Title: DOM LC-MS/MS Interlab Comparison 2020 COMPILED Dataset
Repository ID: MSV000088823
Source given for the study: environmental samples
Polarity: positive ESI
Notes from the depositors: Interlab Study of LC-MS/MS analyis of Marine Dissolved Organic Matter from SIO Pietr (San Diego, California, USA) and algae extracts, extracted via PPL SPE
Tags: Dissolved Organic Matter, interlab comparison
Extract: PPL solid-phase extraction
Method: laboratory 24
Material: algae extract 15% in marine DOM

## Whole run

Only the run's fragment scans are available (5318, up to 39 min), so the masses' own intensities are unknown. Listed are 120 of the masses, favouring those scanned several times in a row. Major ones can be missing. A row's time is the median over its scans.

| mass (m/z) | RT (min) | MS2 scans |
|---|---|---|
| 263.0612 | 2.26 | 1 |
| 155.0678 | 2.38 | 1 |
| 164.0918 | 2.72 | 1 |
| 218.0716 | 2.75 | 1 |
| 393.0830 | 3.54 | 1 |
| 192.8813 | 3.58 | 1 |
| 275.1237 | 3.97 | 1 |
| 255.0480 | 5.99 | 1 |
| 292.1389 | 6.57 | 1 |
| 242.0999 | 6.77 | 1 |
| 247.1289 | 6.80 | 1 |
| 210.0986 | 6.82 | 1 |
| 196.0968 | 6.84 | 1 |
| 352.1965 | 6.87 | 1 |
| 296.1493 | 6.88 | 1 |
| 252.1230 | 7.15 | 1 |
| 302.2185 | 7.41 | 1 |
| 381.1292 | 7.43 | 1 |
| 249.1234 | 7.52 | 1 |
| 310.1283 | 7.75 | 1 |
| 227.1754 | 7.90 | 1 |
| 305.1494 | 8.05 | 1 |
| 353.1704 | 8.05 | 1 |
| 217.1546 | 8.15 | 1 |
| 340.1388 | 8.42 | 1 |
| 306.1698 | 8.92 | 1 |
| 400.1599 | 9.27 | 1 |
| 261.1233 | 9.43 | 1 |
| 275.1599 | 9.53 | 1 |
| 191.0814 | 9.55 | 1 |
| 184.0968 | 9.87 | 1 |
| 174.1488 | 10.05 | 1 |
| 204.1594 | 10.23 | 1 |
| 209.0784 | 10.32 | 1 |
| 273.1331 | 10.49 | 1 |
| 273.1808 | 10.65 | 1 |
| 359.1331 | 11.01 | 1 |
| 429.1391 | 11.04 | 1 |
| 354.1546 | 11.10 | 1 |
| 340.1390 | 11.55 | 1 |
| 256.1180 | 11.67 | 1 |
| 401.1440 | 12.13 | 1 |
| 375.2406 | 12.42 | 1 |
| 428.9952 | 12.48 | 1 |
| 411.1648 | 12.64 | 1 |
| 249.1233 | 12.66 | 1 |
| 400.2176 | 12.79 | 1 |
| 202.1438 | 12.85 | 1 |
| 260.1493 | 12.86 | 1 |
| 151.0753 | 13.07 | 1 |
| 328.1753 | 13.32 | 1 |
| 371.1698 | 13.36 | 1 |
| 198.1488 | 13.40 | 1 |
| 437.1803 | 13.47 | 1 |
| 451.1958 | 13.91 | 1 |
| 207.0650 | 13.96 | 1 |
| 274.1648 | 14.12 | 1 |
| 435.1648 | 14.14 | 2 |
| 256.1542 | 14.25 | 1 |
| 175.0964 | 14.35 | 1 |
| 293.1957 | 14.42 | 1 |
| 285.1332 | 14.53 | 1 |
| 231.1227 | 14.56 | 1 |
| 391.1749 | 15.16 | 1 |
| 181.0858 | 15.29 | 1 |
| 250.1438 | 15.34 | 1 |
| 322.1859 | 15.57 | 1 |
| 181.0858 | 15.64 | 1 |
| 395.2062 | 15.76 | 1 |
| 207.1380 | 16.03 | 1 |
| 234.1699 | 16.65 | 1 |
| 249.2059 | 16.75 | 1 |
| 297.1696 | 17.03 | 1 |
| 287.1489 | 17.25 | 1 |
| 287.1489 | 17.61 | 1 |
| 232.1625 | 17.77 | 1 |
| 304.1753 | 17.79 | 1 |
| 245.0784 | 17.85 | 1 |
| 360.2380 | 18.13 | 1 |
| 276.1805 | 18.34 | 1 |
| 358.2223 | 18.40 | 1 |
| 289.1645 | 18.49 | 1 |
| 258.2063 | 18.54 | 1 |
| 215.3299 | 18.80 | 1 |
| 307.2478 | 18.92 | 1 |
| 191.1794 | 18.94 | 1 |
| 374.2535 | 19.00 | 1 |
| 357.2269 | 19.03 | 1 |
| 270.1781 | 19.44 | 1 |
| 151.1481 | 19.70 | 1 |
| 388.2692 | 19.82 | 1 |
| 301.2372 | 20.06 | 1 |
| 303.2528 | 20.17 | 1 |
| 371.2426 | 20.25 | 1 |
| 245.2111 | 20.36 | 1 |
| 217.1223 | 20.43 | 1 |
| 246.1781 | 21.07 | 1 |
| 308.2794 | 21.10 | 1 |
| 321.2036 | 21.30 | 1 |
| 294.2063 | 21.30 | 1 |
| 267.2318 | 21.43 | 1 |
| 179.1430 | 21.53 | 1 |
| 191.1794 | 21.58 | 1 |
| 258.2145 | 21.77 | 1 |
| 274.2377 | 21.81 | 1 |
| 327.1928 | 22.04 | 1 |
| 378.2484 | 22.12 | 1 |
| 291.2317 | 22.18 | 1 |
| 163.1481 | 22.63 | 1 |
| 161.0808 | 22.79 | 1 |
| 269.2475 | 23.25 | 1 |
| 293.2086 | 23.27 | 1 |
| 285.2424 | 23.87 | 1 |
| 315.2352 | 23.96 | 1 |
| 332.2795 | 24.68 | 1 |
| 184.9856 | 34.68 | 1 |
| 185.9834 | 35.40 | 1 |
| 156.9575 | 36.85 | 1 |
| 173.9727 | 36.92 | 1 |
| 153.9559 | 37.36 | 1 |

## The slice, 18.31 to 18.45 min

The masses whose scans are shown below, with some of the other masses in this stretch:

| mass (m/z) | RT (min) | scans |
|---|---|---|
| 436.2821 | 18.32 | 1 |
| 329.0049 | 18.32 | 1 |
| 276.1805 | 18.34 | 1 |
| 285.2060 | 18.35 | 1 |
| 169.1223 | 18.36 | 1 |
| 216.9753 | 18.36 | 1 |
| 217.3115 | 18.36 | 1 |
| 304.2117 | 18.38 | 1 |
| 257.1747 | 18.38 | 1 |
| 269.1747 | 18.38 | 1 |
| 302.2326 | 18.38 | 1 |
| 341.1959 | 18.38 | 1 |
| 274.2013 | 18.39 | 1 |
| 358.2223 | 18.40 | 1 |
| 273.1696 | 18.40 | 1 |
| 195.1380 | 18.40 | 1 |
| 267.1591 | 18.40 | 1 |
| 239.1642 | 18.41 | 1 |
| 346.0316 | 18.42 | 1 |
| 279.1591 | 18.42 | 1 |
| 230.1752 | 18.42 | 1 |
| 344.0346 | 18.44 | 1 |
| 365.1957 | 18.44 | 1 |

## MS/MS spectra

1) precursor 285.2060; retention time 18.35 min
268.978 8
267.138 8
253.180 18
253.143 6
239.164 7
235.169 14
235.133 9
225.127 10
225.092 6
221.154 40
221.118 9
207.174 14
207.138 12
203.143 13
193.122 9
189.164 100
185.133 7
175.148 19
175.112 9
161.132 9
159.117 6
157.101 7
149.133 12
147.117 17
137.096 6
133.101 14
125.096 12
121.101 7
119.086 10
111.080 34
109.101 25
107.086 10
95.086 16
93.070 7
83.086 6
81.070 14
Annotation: Ion C16H29O4+, likely [M+H]+ of C16H28O4; structure open. Confidence 0.86.
Peak assignments: 81.070 C6H9+; 83.086 C6H11+; 93.070 C7H9+; 95.086 C7H11+; 107.086 C8H11+; 109.101 C8H13+; 111.080 C7H11O+; 119.086 C9H11+; 121.101 C9H13+; 125.096 C8H13O+; 133.101 C10H13+; 137.096 C9H13O+; 147.117 C11H15+; 149.133 C11H17+; 175.148 C13H19+; 185.133 C14H17+; 189.164 C14H21+; 203.143 C14H19O+; 207.138 C13H19O2+; 207.174 C14H23O+; 221.154 C14H21O2+; 235.169 C15H23O2+; 239.164 C14H23O3+; 253.180 C15H25O3+

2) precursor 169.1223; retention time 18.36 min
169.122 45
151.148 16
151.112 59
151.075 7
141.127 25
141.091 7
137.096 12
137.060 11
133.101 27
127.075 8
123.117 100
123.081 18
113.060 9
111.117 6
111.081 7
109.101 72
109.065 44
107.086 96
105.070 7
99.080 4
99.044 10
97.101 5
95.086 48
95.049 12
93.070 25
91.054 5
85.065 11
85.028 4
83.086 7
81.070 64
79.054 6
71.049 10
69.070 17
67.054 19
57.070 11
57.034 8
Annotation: The ion is C10H17O2+. Confidence 1.00.
Peak assignments: 57.034 C3H5O+; 57.070 C4H9+; 67.054 C5H7+; 69.070 C5H9+; 71.049 C4H7O+; 79.054 C6H7+; 81.070 C6H9+; 83.086 C6H11+; 85.065 C5H9O+; 91.054 C7H7+; 93.070 C7H9+; 95.049 C6H7O+; 95.086 C7H11+; 97.101 C7H13+; 99.044 C5H7O2+; 105.070 C8H9+; 107.086 C8H11+; 109.065 C7H9O+; 109.101 C8H13+; 111.081 C7H11O+; 111.117 C8H15+; 113.060 C6H9O2+; 123.081 C8H11O+; 123.117 C9H15+; 127.075 C7H11O2+; 133.101 C10H13+; 137.096 C9H13O+; 141.091 C8H13O2+; 141.127 C9H17O+; 151.112 C10H15O+; 169.122 precursor

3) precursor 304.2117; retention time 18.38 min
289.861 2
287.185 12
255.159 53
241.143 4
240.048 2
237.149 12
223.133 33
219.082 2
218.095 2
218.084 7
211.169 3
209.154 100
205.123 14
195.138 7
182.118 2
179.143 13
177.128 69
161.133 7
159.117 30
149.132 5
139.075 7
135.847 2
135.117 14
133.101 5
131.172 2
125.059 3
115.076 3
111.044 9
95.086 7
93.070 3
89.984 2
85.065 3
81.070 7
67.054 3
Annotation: The ion is C15H30NO5+. Confidence 1.00.
Peak assignments: 81.070 C6H9+; 95.086 C7H11+; 111.044 C6H7O2+; 133.101 C10H13+; 135.117 C10H15+; 139.075 C8H11O2+; 149.132 C11H17+; 159.117 C12H15+; 161.133 C12H17+; 177.128 C12H17O+; 179.143 C12H19O+; 195.138 C12H19O2+; 205.123 C13H17O2+; 209.154 C13H21O2+; 223.133 C13H19O3+; 237.149 C14H21O3+; 255.159 C14H23O4+; 287.185 C15H27O5+

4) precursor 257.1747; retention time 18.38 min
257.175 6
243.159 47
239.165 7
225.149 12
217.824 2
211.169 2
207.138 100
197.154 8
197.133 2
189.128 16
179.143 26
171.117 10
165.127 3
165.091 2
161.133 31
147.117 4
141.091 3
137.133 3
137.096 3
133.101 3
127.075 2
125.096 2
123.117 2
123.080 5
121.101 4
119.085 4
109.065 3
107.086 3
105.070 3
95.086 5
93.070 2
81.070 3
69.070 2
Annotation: The ion is C14H25O4+. Confidence 1.00.
Peak assignments: 95.086 C7H11+; 119.085 C9H11+; 123.080 C8H11O+; 147.117 C11H15+; 161.133 C12H17+; 171.117 C13H15+; 179.143 C12H19O+; 189.128 C13H17O+; 197.154 C12H21O2+; 207.138 C13H19O2+; 225.149 C13H21O3+; 239.165 C14H23O3+; 243.159 C13H23O4+; 257.175 precursor

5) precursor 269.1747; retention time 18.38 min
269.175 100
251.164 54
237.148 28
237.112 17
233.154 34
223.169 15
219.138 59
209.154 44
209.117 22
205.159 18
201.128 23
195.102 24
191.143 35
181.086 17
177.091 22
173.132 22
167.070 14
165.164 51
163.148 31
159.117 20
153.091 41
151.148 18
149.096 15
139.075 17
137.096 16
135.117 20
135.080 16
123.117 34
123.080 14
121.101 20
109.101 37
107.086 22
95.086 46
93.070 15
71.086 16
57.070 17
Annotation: The ion is C15H25O4+. Confidence 0.99.
Peak assignments: 57.070 C4H9+; 71.086 C5H11+; 93.070 C7H9+; 95.086 C7H11+; 107.086 C8H11+; 109.101 C8H13+; 121.101 C9H13+; 123.080 C8H11O+; 123.117 C9H15+; 135.080 C9H11O+; 135.117 C10H15+; 137.096 C9H13O+; 139.075 C8H11O2+; 149.096 C10H13O+; 151.148 C11H19+; 153.091 C9H13O2+; 159.117 C12H15+; 163.148 C12H19+; 165.164 C12H21+; 167.070 C9H11O3+; 173.132 C13H17+; 181.086 C10H13O3+; 191.143 C13H19O+; 195.102 C11H15O3+; 201.128 C14H17O+; 205.159 C14H21O+; 209.117 C12H17O3+; 209.154 C13H21O2+; 219.138 C14H19O2+; 223.169 C14H23O2+; 233.154 C15H21O2+; 237.148 C14H21O3+; 251.164 C15H23O3+; 269.175 precursor

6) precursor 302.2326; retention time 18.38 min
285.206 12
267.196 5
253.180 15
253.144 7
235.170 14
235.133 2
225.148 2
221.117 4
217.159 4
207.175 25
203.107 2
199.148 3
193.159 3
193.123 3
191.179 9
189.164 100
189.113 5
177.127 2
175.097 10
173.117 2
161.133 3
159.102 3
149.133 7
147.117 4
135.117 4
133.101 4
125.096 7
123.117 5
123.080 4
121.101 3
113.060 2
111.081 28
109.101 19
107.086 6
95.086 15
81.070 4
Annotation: The ion is C16H32NO4+. Confidence 1.00.
Peak assignments: 95.086 C7H11+; 107.086 C8H11+; 109.101 C8H13+; 111.081 C7H11O+; 123.080 C8H11O+; 123.117 C9H15+; 125.096 C8H13O+; 133.101 C10H13+; 135.117 C10H15+; 149.133 C11H17+; 175.097 C8H15O4+; 189.113 C9H17O4+; 189.164 C14H21+; 191.179 C14H23+; 207.175 C14H23O+; 217.159 C15H21O+; 235.170 C15H23O2+; 253.180 C15H25O3+; 267.196 C16H27O3+; 285.206 C16H29O4+

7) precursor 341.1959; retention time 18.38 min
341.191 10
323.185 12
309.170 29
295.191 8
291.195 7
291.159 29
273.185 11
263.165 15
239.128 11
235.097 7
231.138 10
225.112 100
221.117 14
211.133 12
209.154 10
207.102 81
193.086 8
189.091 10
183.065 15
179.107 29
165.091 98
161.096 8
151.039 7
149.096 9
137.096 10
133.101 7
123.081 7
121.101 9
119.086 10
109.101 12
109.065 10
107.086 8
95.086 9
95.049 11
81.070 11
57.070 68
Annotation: The ion is C18H29O6+. Confidence 0.99.
Peak assignments: 57.070 C4H9+; 81.070 C6H9+; 95.049 C6H7O+; 95.086 C7H11+; 107.086 C8H11+; 109.065 C7H9O+; 109.101 C8H13+; 119.086 C9H11+; 121.101 C9H13+; 123.081 C8H11O+; 133.101 C10H13+; 137.096 C9H13O+; 149.096 C10H13O+; 151.039 C8H7O3+; 161.096 C11H13O+; 165.091 C10H13O2+; 179.107 C11H15O2+; 183.065 C9H11O4+; 193.086 C11H13O3+; 207.102 C12H15O3+; 209.154 C13H21O2+; 211.133 C12H19O3+; 221.117 C13H17O3+; 225.112 C12H17O4+; 231.138 C15H19O2+; 239.128 C13H19O4+; 263.165 C16H23O3+; 291.159 C17H23O4+; 295.191 C17H27O4+; 309.170 C17H25O5+; 323.185 C18H27O5+

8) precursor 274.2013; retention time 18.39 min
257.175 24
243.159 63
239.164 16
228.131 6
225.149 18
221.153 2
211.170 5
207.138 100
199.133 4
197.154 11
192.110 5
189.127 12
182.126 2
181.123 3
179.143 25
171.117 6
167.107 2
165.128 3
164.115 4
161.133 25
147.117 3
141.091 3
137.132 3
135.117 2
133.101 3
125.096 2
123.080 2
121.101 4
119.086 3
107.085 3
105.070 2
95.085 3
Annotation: The ion is C14H28NO4+. Confidence 1.00.
Peak assignments: 121.101 C9H13+; 161.133 C12H17+; 171.117 C13H15+; 179.143 C12H19O+; 189.127 C13H17O+; 197.154 C12H21O2+; 199.133 C11H19O3+; 207.138 C13H19O2+; 211.170 C13H23O2+; 225.149 C13H21O3+; 239.164 C14H23O3+; 243.159 C13H23O4+; 257.175 C14H25O4+

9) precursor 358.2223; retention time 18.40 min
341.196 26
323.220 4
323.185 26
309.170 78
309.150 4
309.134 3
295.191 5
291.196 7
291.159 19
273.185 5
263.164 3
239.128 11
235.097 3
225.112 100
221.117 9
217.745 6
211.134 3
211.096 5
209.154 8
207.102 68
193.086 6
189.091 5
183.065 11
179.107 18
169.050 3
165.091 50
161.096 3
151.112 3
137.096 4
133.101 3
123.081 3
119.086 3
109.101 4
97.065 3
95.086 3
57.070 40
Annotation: Ion C18H32NO6+, likely [M+NH4]+ of C18H28O6; structure open. Confidence 0.98.
Peak assignments: 57.070 C4H9+; 137.096 C9H13O+; 165.091 C10H13O2+; 179.107 C11H15O2+; 183.065 C9H11O4+; 189.091 C12H13O2+; 193.086 C11H13O3+; 209.154 C13H21O2+; 211.096 C11H15O4+; 225.112 C12H17O4+; 239.128 C13H19O4+; 291.159 C17H23O4+; 295.191 C17H27O4+; 309.170 C17H25O5+; 323.185 C18H27O5+; 341.196 C18H29O6+

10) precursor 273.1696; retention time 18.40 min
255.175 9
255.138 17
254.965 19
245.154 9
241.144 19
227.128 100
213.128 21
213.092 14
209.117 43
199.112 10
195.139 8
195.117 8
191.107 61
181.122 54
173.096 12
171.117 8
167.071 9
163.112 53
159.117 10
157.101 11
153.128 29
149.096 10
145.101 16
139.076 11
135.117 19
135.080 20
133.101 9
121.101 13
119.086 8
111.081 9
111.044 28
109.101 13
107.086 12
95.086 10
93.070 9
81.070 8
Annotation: Ion C14H25O5+, likely [M+H]+ of C14H24O5; structure open. Confidence 0.96.
Peak assignments: 81.070 C6H9+; 93.070 C7H9+; 95.086 C7H11+; 107.086 C8H11+; 109.101 C8H13+; 111.044 C6H7O2+; 111.081 C7H11O+; 119.086 C9H11+; 121.101 C9H13+; 133.101 C10H13+; 135.080 C9H11O+; 135.117 C10H15+; 139.076 C8H11O2+; 145.101 C11H13+; 149.096 C10H13O+; 153.128 C10H17O+; 157.101 C12H13+; 159.117 C12H15+; 163.112 C11H15O+; 171.117 C13H15+; 173.096 C12H13O+; 181.122 C11H17O2+; 191.107 C12H15O2+; 195.139 C12H19O2+; 209.117 C12H17O3+; 227.128 C12H19O4+; 241.144 C13H21O4+

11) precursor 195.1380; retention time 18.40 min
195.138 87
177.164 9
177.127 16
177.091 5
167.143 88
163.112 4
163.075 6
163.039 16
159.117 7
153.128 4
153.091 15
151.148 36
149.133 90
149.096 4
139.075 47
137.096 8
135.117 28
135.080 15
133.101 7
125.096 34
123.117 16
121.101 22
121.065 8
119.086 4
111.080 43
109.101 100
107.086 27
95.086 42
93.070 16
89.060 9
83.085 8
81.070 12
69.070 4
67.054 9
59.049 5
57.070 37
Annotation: The ion is C12H19O2+. Confidence 1.00.
Peak assignments: 57.070 C4H9+; 59.049 C3H7O+; 67.054 C5H7+; 69.070 C5H9+; 81.070 C6H9+; 83.085 C6H11+; 93.070 C7H9+; 95.086 C7H11+; 107.086 C8H11+; 109.101 C8H13+; 111.080 C7H11O+; 119.086 C9H11+; 121.065 C8H9O+; 121.101 C9H13+; 123.117 C9H15+; 125.096 C8H13O+; 133.101 C10H13+; 135.080 C9H11O+; 135.117 C10H15+; 137.096 C9H13O+; 139.075 C8H11O2+; 149.096 C10H13O+; 149.133 C11H17+; 151.148 C11H19+; 153.091 C9H13O2+; 159.117 C12H15+; 167.143 C11H19O+; 177.127 C12H17O+; 195.138 precursor

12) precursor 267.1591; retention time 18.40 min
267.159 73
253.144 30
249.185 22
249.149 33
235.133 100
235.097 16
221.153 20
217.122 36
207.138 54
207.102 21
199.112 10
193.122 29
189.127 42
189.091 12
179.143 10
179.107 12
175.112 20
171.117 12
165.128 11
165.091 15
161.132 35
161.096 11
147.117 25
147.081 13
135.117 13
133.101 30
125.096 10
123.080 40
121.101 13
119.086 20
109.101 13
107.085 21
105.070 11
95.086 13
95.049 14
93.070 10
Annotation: The ion is C15H23O4+. Confidence 1.00.
Peak assignments: 93.070 C7H9+; 95.049 C6H7O+; 95.086 C7H11+; 105.070 C8H9+; 107.085 C8H11+; 109.101 C8H13+; 119.086 C9H11+; 121.101 C9H13+; 123.080 C8H11O+; 125.096 C8H13O+; 133.101 C10H13+; 135.117 C10H15+; 147.081 C10H11O+; 147.117 C11H15+; 161.096 C11H13O+; 161.132 C12H17+; 165.091 C10H13O2+; 165.128 C11H17O+; 171.117 C13H15+; 175.112 C12H15O+; 179.107 C11H15O2+; 179.143 C12H19O+; 189.091 C12H13O2+; 189.127 C13H17O+; 193.122 C12H17O2+; 199.112 C14H15O+; 207.102 C12H15O3+; 207.138 C13H19O2+; 217.122 C14H17O2+; 221.153 C14H21O2+; 235.133 C14H19O3+; 249.149 C15H21O3+; 253.144 C14H21O4+; 267.159 precursor

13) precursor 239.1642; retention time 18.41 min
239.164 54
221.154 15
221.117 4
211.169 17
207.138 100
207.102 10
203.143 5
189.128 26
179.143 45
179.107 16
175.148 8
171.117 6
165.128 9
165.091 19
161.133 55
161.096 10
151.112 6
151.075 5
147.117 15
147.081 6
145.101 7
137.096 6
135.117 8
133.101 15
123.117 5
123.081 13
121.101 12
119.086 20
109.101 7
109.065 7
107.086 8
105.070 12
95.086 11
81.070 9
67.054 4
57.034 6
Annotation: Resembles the [M+H]+ spectrum of Methyl jasmonate (CCC=CCC1C(=O)CCC1CC(=O)OC, m/z 225.1485); the precursor differs by +CH2. Likely C14H22O3, observed as [M+H]+. Reads as one more CH2 (methylated form or homolog). The scaffold is a hypothesis.
Peak assignments: 57.034 C3H5O+; 67.054 C5H7+; 81.070 C6H9+; 95.086 C7H11+; 105.070 C8H9+; 107.086 C8H11+; 109.065 C7H9O+; 109.101 C8H13+; 119.086 C9H11+; 121.101 C9H13+; 123.081 C8H11O+; 123.117 C9H15+; 133.101 C10H13+; 135.117 C10H15+; 137.096 C9H13O+; 145.101 C11H13+; 147.117 C11H15+; 151.075 C9H11O2+; 151.112 C10H15O+; 161.133 C12H17+; 165.091 C10H13O2+; 165.128 C11H17O+; 175.148 C13H19+; 179.107 C11H15O2+; 179.143 C12H19O+; 189.128 C13H17O+; 203.143 C14H19O+; 207.138 C13H19O2+; 221.154 C14H21O2+; 239.164 precursor

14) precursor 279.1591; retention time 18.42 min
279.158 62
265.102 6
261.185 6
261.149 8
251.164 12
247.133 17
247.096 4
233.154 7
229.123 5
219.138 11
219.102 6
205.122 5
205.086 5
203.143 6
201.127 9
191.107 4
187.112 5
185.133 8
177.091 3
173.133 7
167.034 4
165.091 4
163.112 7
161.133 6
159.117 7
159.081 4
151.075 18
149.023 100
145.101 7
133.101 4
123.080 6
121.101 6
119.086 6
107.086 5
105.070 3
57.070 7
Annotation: The ion is C16H23O4+. Confidence 1.00. Class: Benzene and substituted derivatives.
Peak assignments: 57.070 C4H9+; 107.086 C8H11+; 119.086 C9H11+; 121.101 C9H13+; 123.080 C8H11O+; 145.101 C11H13+; 149.023 C8H5O3+; 151.075 C9H11O2+; 159.117 C12H15+; 161.133 C12H17+; 163.112 C11H15O+; 165.091 C10H13O2+; 167.034 C8H7O4+; 173.133 C13H17+; 185.133 C14H17+; 187.112 C13H15O+; 201.127 C14H17O+; 203.143 C14H19O+; 205.086 C12H13O3+; 205.122 C13H17O2+; 219.102 C13H15O3+; 219.138 C14H19O2+; 229.123 C15H17O2+; 233.154 C15H21O2+; 247.133 C15H19O3+; 251.164 C15H23O3+; 261.149 C16H21O3+; 279.158 precursor

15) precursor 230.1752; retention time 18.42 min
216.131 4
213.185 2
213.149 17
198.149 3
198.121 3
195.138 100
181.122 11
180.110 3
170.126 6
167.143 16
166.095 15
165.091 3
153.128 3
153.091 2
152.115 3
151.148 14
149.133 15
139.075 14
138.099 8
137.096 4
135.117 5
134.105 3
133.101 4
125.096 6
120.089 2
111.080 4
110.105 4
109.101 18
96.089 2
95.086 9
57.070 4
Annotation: Ion C12H24NO3+, likely [M+NH4]+ of C12H20O3; structure open. Confidence 0.95.
Peak assignments: 95.086 C7H11+; 109.101 C8H13+; 125.096 C8H13O+; 133.101 C10H13+; 135.117 C10H15+; 137.096 C9H13O+; 149.133 C11H17+; 151.148 C11H19+; 167.143 C11H19O+; 181.122 C11H17O2+; 195.138 C12H19O2+; 213.149 C12H21O3+

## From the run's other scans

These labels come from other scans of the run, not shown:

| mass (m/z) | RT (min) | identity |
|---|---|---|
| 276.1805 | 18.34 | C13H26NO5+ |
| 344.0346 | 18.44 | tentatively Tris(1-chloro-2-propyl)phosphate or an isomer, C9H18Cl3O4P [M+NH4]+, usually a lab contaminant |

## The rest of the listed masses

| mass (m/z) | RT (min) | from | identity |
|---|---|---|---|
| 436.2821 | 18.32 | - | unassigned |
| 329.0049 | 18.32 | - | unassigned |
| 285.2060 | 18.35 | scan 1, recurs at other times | probably C16H28O4 [M+H]+ (perhaps background, or a peak's tail) |
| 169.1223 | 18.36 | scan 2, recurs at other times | C10H17O2+ (perhaps background, or a peak's tail) |
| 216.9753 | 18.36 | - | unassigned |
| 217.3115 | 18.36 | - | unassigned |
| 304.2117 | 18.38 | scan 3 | C15H30NO5+ |
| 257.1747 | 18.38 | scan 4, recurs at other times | C14H25O4+ (perhaps background, or a peak's tail) |
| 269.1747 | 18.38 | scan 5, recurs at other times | C15H25O4+ (perhaps background, or a peak's tail) |
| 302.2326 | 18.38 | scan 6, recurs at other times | C16H32NO4+ (perhaps background, or a peak's tail) |
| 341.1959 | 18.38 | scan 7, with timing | probably [M+H]+ of the molecule that gives 358.2223 (C18H28O6) |
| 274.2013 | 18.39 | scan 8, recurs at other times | C14H28NO4+ (perhaps background, or a peak's tail) |
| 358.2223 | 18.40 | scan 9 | probably C18H28O6 [M+NH4]+ |
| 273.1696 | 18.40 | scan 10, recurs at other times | probably C14H24O5 [M+H]+ (perhaps background, or a peak's tail) |
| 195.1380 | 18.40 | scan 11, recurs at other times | C12H19O2+ (perhaps background, or a peak's tail) |
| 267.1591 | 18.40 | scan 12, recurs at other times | C15H23O4+ (perhaps background, or a peak's tail) |
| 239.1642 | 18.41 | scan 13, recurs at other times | probably C14H22O3 [M+H]+ (perhaps background, or a peak's tail) |
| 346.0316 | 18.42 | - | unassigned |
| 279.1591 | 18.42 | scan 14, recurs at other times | C16H23O4+ (perhaps background, or a peak's tail) |
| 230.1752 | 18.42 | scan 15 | probably C12H20O3 [M+NH4]+ |
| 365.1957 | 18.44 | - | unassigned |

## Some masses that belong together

- At 18.40 min, 2 masses probably come from one molecule, C18H28O6: 358.2223 [M+NH4]+ and 341.1959 [M+H]+.